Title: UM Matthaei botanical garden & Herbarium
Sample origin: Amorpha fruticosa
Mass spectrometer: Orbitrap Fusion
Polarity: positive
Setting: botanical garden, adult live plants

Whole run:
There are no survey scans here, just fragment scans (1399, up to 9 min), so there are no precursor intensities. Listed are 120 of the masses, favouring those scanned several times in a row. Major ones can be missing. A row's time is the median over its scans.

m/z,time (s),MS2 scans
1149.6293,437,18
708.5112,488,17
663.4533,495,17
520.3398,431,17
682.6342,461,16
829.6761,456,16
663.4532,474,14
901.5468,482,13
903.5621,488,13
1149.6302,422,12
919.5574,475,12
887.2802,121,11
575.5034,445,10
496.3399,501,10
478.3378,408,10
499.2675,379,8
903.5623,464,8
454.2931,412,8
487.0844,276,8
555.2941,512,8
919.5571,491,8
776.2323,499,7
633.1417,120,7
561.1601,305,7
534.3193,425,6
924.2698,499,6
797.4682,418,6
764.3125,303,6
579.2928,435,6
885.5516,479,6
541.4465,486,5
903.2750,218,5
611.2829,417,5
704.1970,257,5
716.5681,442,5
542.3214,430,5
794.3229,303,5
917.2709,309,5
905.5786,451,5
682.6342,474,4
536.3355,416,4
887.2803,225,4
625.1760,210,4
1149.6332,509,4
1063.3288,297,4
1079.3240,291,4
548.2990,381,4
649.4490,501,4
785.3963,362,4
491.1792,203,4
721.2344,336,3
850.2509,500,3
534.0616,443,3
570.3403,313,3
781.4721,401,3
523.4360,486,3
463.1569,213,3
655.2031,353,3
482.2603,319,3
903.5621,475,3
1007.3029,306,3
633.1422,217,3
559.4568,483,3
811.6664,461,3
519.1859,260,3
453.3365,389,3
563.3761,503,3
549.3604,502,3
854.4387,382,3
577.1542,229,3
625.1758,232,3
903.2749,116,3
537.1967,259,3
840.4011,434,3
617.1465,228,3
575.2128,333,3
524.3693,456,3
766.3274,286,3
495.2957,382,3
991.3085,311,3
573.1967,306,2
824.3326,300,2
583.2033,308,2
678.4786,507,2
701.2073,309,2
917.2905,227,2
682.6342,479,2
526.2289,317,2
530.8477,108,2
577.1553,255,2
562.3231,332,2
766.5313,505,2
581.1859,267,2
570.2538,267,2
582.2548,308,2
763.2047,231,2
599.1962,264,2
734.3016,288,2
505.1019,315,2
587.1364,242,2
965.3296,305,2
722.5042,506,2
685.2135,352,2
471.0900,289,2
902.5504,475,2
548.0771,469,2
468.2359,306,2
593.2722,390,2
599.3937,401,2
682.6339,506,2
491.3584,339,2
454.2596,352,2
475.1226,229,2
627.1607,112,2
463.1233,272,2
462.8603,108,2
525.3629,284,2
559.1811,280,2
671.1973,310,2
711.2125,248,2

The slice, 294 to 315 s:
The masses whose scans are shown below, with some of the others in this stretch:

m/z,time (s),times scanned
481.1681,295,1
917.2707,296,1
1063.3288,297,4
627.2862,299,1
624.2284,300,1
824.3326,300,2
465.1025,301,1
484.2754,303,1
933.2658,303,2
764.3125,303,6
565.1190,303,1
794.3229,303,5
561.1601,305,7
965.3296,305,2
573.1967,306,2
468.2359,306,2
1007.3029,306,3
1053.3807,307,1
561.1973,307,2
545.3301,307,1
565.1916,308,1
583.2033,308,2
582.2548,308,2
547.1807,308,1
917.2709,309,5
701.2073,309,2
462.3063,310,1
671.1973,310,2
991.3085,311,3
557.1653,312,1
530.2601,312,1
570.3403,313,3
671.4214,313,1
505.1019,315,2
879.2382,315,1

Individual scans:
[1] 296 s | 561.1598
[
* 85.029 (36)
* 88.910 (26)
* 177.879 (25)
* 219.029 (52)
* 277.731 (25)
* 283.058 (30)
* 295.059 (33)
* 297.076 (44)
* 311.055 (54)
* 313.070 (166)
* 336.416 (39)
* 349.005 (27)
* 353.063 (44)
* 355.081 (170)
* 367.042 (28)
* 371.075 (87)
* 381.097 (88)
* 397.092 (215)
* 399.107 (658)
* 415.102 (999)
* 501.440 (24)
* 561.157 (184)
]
[M+H]+ of C27H28O13; probably Apimaysin, CC1OC(c2c(O)cc3oc(-c4ccc(O)cc4)cc(=O)c3c2O)C(OC2OC(C)C(O)C(O)C2O)C(O)C1=O or a near isomer. (p = 0.82).
Peaks: 561.157 C27H29O13+ (precursor); 415.102 C21H19O9+; 397.092 C21H17O8+; 381.097 C21H17O7+; 355.081 C19H15O7+; 311.055 C17H11O6+; 297.076 C17H13O5+; 219.029 C11H7O5+
Ranked candidates for C27H28O13 [M+H]+: Apimaysin, CC1OC(c2c(O)cc3oc(-c4ccc(O)cc4)cc(=O)c3c2O)C(OC2OC(C)C(O)C(O)C2O)C(O)C1=O (0.42); CC1OC(c2c(O)cc(O)c3c(=O)cc(-c4ccc(O)cc4)oc23)C(OC2OC(C)C(O)C(O)C2O)C(=O)C1O (0.29); other (0.29)

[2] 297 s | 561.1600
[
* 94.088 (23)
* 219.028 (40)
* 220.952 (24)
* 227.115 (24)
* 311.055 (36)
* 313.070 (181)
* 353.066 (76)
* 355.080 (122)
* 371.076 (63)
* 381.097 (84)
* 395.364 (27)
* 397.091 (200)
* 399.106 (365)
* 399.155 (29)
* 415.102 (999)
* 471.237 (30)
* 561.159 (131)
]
[M+H]+ of C27H28O13; probably Apimaysin, CC1OC(c2c(O)cc3oc(-c4ccc(O)cc4)cc(=O)c3c2O)C(OC2OC(C)C(O)C(O)C2O)C(O)C1=O or a near isomer. (p = 0.83).
Peaks: 561.159 C27H29O13+ (precursor); 415.102 C21H19O9+; 397.091 C21H17O8+; 381.097 C21H17O7+; 371.076 C19H15O8+; 353.066 C19H13O7+; 313.070 C17H13O6+
Ranked candidates for C27H28O13 [M+H]+: Apimaysin, CC1OC(c2c(O)cc3oc(-c4ccc(O)cc4)cc(=O)c3c2O)C(OC2OC(C)C(O)C(O)C2O)C(O)C1=O (0.42); CC1OC(c2c(O)cc(O)c3c(=O)cc(-c4ccc(O)cc4)oc23)C(OC2OC(C)C(O)C(O)C2O)C(=O)C1O (0.29); other (0.29)

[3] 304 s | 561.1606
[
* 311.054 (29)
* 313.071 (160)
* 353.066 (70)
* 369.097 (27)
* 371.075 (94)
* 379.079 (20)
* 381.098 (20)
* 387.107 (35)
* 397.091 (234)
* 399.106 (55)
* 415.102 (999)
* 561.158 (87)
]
C27H29O13+; most likely C27H28O13 as [M+H]+. No structure assigned. (p = 0.95).
Peaks: 561.158 C27H29O13+ (precursor); 415.102 C21H19O9+; 397.091 C21H17O8+; 353.066 C19H13O7+; 313.071 C17H13O6+

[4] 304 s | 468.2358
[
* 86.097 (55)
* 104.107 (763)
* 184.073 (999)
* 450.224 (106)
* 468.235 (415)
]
A weak lead: LPC 12:2;O2, C20H38NO9P, [M+H]+. (p = 0.57).
Peaks: 468.235 C20H39NO9P+ (precursor); 184.073 C5H15NO4P+; 104.107 C5H14NO+; 86.097 C5H12N+

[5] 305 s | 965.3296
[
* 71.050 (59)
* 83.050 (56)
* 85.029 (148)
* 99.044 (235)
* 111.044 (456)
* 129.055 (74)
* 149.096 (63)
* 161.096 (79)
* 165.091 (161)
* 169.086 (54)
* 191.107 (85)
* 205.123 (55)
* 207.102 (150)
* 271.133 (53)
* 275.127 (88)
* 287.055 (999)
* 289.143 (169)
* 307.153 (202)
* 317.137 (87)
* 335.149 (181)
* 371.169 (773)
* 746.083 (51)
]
Small ions: 129.055 C6H9O3+, 111.044 C6H7O2+, 99.044 C5H7O2+, 85.029 C4H5O2+, 83.050 C5H7O+, 71.050 C4H7O+.

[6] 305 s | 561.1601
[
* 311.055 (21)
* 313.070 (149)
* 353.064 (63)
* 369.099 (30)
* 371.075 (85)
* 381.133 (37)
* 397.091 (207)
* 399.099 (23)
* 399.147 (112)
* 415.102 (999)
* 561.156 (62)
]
C27H29O13+; most likely C27H28O13 as [M+H]+. No structure assigned. (p = 0.94).
Peaks: 561.156 C27H29O13+ (precursor); 415.102 C21H19O9+; 397.091 C21H17O8+; 313.070 C17H13O6+

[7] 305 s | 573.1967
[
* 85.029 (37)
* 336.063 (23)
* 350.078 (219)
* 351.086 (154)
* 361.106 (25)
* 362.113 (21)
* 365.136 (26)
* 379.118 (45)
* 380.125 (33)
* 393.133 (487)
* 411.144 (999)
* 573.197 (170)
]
C29H33O12+; most likely C29H32O12 as [M+H]+. No structure assigned. (p = 0.71).
Peaks: 573.197 C29H33O12+ (precursor); 411.144 C23H23O7+; 393.133 C23H21O6+; 379.118 C22H19O6+; 351.086 C20H15O6+; 350.078 C20H14O6+•
Ranked candidates for C29H32O12 [M+H]+: COc1cc2c(cc1OC)-c1c(oc3c4c(ccc3c1=O)OC(C(C)(C)OC1OC(CO)C(O)C(O)C1O)C4)CO2 (0.17); COc1cc2c(cc1OC)-c1c(oc3c4c(ccc3c1=O)OC(C(C)(C)OC1OC(CO)C(O)C(O)C1O)C4)OC2 (0.04); other (0.79)

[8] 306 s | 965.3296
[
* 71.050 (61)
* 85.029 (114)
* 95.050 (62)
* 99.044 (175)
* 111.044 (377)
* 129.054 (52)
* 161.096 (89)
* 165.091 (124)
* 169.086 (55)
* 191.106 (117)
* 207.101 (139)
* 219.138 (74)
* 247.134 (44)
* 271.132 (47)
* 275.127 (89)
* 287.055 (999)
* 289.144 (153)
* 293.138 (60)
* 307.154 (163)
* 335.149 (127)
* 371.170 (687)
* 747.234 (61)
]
Small ions: 111.044 C6H7O2+, 99.044 C5H7O2+, 95.050 C6H7O+, 85.029 C4H5O2+, 71.050 C4H7O+.

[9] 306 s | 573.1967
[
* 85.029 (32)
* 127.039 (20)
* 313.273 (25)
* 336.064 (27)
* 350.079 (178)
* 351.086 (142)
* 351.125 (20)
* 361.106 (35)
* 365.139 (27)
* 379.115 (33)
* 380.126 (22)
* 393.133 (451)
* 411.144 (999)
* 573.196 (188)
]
C29H33O12+; most likely C29H32O12 as [M+H]+. No structure assigned. (p = 0.71).
Peaks: 573.196 C29H33O12+ (precursor); 411.144 C23H23O7+; 393.133 C23H21O6+; 350.079 C20H14O6+•
Ranked candidates for C29H32O12 [M+H]+: COc1cc2c(cc1OC)-c1c(oc3c4c(ccc3c1=O)OC(C(C)(C)OC1OC(CO)C(O)C(O)C1O)C4)CO2 (0.17); COc1cc2c(cc1OC)-c1c(oc3c4c(ccc3c1=O)OC(C(C)(C)OC1OC(CO)C(O)C(O)C1O)C4)OC2 (0.04); other (0.79)

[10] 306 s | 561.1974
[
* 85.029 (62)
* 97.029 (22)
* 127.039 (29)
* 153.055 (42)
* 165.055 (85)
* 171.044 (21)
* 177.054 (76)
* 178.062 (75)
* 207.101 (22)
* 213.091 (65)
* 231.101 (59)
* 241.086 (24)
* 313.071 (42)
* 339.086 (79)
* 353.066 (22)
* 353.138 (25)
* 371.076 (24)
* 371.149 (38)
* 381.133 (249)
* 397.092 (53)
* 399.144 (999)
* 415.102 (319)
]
C28H33O12+; most likely C28H32O12 as [M+H]+. No structure assigned. (p = 0.95).
Peaks: 415.102 C21H19O9+; 399.144 C22H23O7+; 397.092 C21H17O8+; 381.133 C22H21O6+; 339.086 C19H15O6+; 313.071 C17H13O6+; 231.101 C14H15O3+; 213.091 C14H13O2+; 177.054 C10H9O3+; 165.055 C9H9O3+; 153.055 C8H9O3+; 85.029 C4H5O2+

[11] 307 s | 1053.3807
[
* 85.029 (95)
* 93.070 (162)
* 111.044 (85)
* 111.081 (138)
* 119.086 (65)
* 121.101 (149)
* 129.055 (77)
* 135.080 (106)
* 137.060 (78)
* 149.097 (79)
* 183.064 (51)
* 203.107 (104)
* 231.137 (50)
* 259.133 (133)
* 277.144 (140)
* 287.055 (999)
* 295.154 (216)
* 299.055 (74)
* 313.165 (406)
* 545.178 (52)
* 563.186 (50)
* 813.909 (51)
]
Small ions: 149.097 C10H13O+, 129.055 C6H9O3+, 121.101 C9H13+, 119.086 C9H11+, 111.081 C7H11O+, 111.044 C6H7O2+, 93.070 C7H9+, 85.029 C4H5O2+.

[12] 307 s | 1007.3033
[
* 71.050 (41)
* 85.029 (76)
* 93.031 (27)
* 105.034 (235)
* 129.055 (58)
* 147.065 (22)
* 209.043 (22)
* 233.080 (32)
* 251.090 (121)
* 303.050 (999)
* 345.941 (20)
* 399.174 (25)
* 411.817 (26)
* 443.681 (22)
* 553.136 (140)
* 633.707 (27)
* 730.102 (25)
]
Small ions: 129.055 C6H9O3+, 85.029 C4H5O2+.

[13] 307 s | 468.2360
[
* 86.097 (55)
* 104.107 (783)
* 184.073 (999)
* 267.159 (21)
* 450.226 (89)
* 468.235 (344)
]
A weak lead: LPC 12:2;O2, C20H38NO9P, [M+H]+. (p = 0.57).
Peaks: 468.235 C20H39NO9P+ (precursor); 450.226 C20H37NO8P+; 184.073 C5H15NO4P+; 104.107 C5H14NO+; 86.097 C5H12N+

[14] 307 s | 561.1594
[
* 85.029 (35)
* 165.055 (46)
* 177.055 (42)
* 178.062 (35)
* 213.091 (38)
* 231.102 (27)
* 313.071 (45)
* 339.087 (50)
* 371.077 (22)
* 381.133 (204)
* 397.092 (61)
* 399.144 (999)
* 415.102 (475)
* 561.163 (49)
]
Best ion formula, uncertain: C27H29O13+. (p = 0.60).
Peaks: 561.163 C27H29O13+ (precursor); 415.102 C21H19O9+; 399.144 C22H23O7+; 397.092 C21H17O8+; 381.133 C22H21O6+; 339.087 C19H15O6+; 313.071 C17H13O6+; 177.055 C10H9O3+; 165.055 C9H9O3+
Ranked candidates for C27H28O13 [M+H]+: Apimaysin, CC1OC(c2c(O)cc3oc(-c4ccc(O)cc4)cc(=O)c3c2O)C(OC2OC(C)C(O)C(O)C2O)C(O)C1=O (0.08); CC1OC(c2c(O)cc(O)c3c(=O)cc(-c4ccc(O)cc4)oc23)C(OC2OC(C)C(O)C(O)C2O)C(=O)C1O (0.08); cassiaoccidentalin A, CC1OC(c2c(O)cc3oc(-c4ccc(O)cc4)cc(=O)c3c2O)C(OC2OC(C)C(O)C(O)C2O)C(=O)C1O (0.05); other (0.79)

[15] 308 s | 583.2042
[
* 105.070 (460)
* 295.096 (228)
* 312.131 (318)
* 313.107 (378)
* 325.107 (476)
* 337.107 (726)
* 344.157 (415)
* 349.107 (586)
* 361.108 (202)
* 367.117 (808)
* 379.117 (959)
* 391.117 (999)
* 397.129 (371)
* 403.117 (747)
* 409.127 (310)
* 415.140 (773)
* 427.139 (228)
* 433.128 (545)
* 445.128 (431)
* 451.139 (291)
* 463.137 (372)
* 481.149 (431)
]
Likely O=C(CCc1ccccc1)c1c(O)c(C2OC(CO)C(O)C(O)C2O)c(O)c(C2OC(CO)C(O)C(O)C2O)c1O (C27H34O14, [M+H]+). Much of the strong signal is not assigned to this ion.

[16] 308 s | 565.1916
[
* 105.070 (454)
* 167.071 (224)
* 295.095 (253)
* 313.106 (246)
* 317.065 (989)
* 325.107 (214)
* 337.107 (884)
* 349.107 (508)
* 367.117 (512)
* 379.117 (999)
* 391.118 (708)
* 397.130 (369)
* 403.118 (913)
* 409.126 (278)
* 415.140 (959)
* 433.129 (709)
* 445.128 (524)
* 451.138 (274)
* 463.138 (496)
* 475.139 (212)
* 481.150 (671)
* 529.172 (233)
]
Appears at about the same time as scan 15, and together they fit one molecule, C27H34O14, as [M+H]+ there and [M+H-H2O]+ here. The ion is then C27H33O13+.
Peaks: 529.172 C27H29O11+; 481.150 C26H25O9+; 475.139 C27H23O8+; 463.138 C26H23O8+; 451.138 C25H23O8+; 445.128 C26H21O7+; 433.129 C25H21O7+; 415.140 C22H23O8+; 403.118 C24H19O6+; 397.130 C22H21O7+; 367.117 C21H19O6+; 337.107 C20H17O5+; 325.107 C19H17O5+; 167.071 C9H11O3+; 105.070 C8H9+
Ranked candidates for C27H34O14 [M+H-H2O]+: O=C(CCc1ccccc1)c1c(O)c(C2OC(CO)C(O)C(O)C2O)c(O)c(C2OC(CO)C(O)C(O)C2O)c1O (0.20); other (0.80)

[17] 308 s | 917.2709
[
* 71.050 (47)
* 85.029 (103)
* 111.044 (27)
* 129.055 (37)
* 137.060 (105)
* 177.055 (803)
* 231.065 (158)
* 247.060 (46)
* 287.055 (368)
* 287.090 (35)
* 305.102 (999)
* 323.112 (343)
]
The ion is C43H49O22+. (p = 1.00).
Peaks: 323.112 C16H19O7+; 305.102 C16H17O6+; 287.055 C15H11O6+; 247.060 C13H11O5+; 231.065 C13H11O4+; 177.055 C10H9O3+; 137.060 C8H9O2+; 85.029 C4H5O2+; 71.050 C4H7O+

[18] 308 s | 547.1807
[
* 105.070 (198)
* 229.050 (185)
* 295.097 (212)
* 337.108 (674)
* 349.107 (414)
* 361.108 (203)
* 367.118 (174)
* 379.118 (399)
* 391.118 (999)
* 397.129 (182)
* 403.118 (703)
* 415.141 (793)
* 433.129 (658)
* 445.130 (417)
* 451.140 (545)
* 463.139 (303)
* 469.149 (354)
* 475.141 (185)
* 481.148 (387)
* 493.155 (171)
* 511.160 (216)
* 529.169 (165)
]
Comes out with scan 15, and the two masses fit one molecule, C27H34O14, as [M+H]+ there and [M+H-2H2O]+ here. That would make the ion C27H31O12+.
Peaks: 511.160 C27H27O10+; 475.141 C27H23O8+; 469.149 C25H25O9+; 463.139 C26H23O8+; 451.140 C25H23O8+; 445.130 C26H21O7+; 433.129 C25H21O7+; 415.141 C22H23O8+; 403.118 C24H19O6+; 397.129 C22H21O7+; 379.118 C22H19O6+; 367.118 C21H19O6+; 349.107 C21H17O5+; 337.108 C20H17O5+; 295.097 C18H15O4+; 229.050 C13H9O4+; 105.070 C8H9+

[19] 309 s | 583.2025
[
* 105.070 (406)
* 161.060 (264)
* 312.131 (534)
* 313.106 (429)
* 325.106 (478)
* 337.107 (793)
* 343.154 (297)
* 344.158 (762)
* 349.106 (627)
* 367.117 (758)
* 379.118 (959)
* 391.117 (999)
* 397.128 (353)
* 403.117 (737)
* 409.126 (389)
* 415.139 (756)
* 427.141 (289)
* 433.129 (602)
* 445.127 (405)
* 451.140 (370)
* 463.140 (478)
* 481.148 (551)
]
Likely O=C(CCc1ccccc1)c1c(O)c(C2OC(CO)C(O)C(O)C2O)c(O)c(C2OC(CO)C(O)C(O)C2O)c1O (C27H34O14, [M+H]+).

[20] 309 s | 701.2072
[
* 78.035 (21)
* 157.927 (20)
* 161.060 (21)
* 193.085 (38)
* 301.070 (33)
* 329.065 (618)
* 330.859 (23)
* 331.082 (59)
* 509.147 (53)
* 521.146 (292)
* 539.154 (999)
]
C34H37O16+; most likely C34H36O16 as [M+H]+. No structure assigned. (p = 0.98).
Peaks: 539.154 C28H27O11+; 521.146 C28H25O10+; 509.147 C27H25O10+; 331.082 C17H15O7+; 329.065 C17H13O7+

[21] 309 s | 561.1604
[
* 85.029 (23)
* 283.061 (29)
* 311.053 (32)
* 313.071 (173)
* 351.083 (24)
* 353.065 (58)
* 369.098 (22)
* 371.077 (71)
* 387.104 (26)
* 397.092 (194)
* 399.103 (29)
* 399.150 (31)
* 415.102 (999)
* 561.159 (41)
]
C27H29O13+; most likely C27H28O13 as [M+H]+. No structure assigned. (p = 0.95).
Peaks: 561.159 C27H29O13+ (precursor); 415.102 C21H19O9+; 397.092 C21H17O8+; 371.077 C19H15O8+; 353.065 C19H13O7+; 313.071 C17H13O6+

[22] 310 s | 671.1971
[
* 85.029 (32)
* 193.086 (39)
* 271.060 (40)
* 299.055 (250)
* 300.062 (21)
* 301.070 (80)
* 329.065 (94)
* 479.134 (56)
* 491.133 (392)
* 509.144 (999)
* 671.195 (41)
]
C33H35O15+; most likely C33H34O15 as [M+H]+. No structure assigned. (p = 0.99). Likely class: Isoflavonoids.
Peaks: 671.195 C33H35O15+ (precursor); 509.144 C27H25O10+; 491.133 C27H23O9+; 479.134 C26H23O9+; 299.055 C16H11O6+; 271.060 C15H11O5+

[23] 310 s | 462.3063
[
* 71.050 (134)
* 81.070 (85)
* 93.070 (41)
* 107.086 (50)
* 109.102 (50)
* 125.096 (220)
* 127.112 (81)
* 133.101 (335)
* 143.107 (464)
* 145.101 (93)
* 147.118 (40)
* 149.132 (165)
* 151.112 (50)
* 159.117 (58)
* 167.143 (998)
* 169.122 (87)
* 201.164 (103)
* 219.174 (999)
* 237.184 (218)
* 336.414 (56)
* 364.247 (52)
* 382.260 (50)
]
C23H44NO8+; most likely C23H40O8 as [M+NH4]+. No structure assigned. (p = 0.81).
Peaks: 382.260 C21H36NO5+; 219.174 C15H23O+; 201.164 C15H21+; 167.143 C11H19O+; 159.117 C12H15+; 151.112 C10H15O+; 149.132 C11H17+; 145.101 C11H13+; 143.107 C8H15O2+; 133.101 C10H13+; 127.112 C8H15O+; 125.096 C8H13O+; 109.102 C8H13+; 107.086 C8H11+; 93.070 C7H9+; 81.070 C6H9+; 71.050 C4H7O+

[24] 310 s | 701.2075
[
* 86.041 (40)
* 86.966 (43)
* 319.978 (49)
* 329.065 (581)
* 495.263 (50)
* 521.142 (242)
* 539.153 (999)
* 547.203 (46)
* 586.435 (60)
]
C32H38NaO16+; most likely C32H38O16 as [M+Na]+. No structure assigned. A better scan would help confirm this. (p = 0.79).
Peaks: 547.203 C24H35O14+; 539.153 C26H28NaO11+; 521.142 C26H26NaO10+; 329.065 C15H14NaO7+

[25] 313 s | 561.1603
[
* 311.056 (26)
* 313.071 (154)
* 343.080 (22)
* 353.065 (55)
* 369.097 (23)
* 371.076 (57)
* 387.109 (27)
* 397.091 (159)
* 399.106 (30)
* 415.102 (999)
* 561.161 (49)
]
C27H29O13+; most likely C27H28O13 as [M+H]+. No structure assigned. (p = 0.95).
Peaks: 561.161 C27H29O13+ (precursor); 415.102 C21H19O9+; 397.091 C21H17O8+; 371.076 C19H15O8+; 353.065 C19H13O7+; 313.071 C17H13O6+

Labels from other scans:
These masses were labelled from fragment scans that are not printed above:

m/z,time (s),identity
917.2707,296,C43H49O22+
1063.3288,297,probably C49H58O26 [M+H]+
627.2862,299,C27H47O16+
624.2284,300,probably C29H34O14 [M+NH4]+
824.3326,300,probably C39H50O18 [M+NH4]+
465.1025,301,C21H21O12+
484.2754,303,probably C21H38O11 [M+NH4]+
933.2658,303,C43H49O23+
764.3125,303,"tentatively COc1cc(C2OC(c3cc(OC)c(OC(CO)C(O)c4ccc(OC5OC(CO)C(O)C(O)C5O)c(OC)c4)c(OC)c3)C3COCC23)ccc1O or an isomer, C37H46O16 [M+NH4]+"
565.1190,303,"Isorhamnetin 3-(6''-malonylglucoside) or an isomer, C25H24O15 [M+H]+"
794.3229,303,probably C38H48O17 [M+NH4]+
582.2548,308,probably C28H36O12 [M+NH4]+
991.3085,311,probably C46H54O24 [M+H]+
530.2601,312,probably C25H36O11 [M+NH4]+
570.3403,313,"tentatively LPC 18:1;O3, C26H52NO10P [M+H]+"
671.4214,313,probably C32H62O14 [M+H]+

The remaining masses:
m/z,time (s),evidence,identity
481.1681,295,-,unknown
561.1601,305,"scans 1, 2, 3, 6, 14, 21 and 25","likely Apimaysin or an isomer, C27H28O13 [M+H]+"
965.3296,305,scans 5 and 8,unknown
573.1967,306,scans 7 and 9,probably C29H32O12 [M+H]+
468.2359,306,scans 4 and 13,"tentatively LPC 12:2;O2, C20H38NO9P [M+H]+"
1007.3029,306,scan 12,unknown
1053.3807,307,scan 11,unknown
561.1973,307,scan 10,probably C28H32O12 [M+H]+
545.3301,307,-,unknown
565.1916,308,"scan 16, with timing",probably [M+H-H2O]+ of the molecule that gives 583.2033 (C27H34O14)
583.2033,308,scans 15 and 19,"likely O=C(CCc1ccccc1)c1c(O)c(C2OC(CO)C(O)C(O)C2O)c(O)c(C2OC(CO)C(O)C(O)C2O)c1O, C27H34O14 [M+H]+ (the spectrum may be mixed)"
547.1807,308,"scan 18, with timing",probably [M+H-2H2O]+ of the molecule that gives 583.2033 (C27H34O14)
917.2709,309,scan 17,C43H49O22+
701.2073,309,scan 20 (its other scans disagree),probably C34H36O16 [M+H]+
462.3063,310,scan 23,probably C23H40O8 [M+NH4]+
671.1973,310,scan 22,probably C33H34O15 [M+H]+
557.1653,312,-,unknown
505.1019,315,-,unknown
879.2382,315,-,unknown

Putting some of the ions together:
- At 308 s, 3 masses probably come from one molecule, likely O=C(CCc1ccccc1)c1c(O)c(C2OC(CO)C(O)C(O)C2O)c(O)c(C2OC(CO)C(O)C(O)C2O)c1O (C27H34O14): 583.2033 [M+H]+, 565.1916 [M+H-H2O]+ and 547.1807 [M+H-2H2O]+.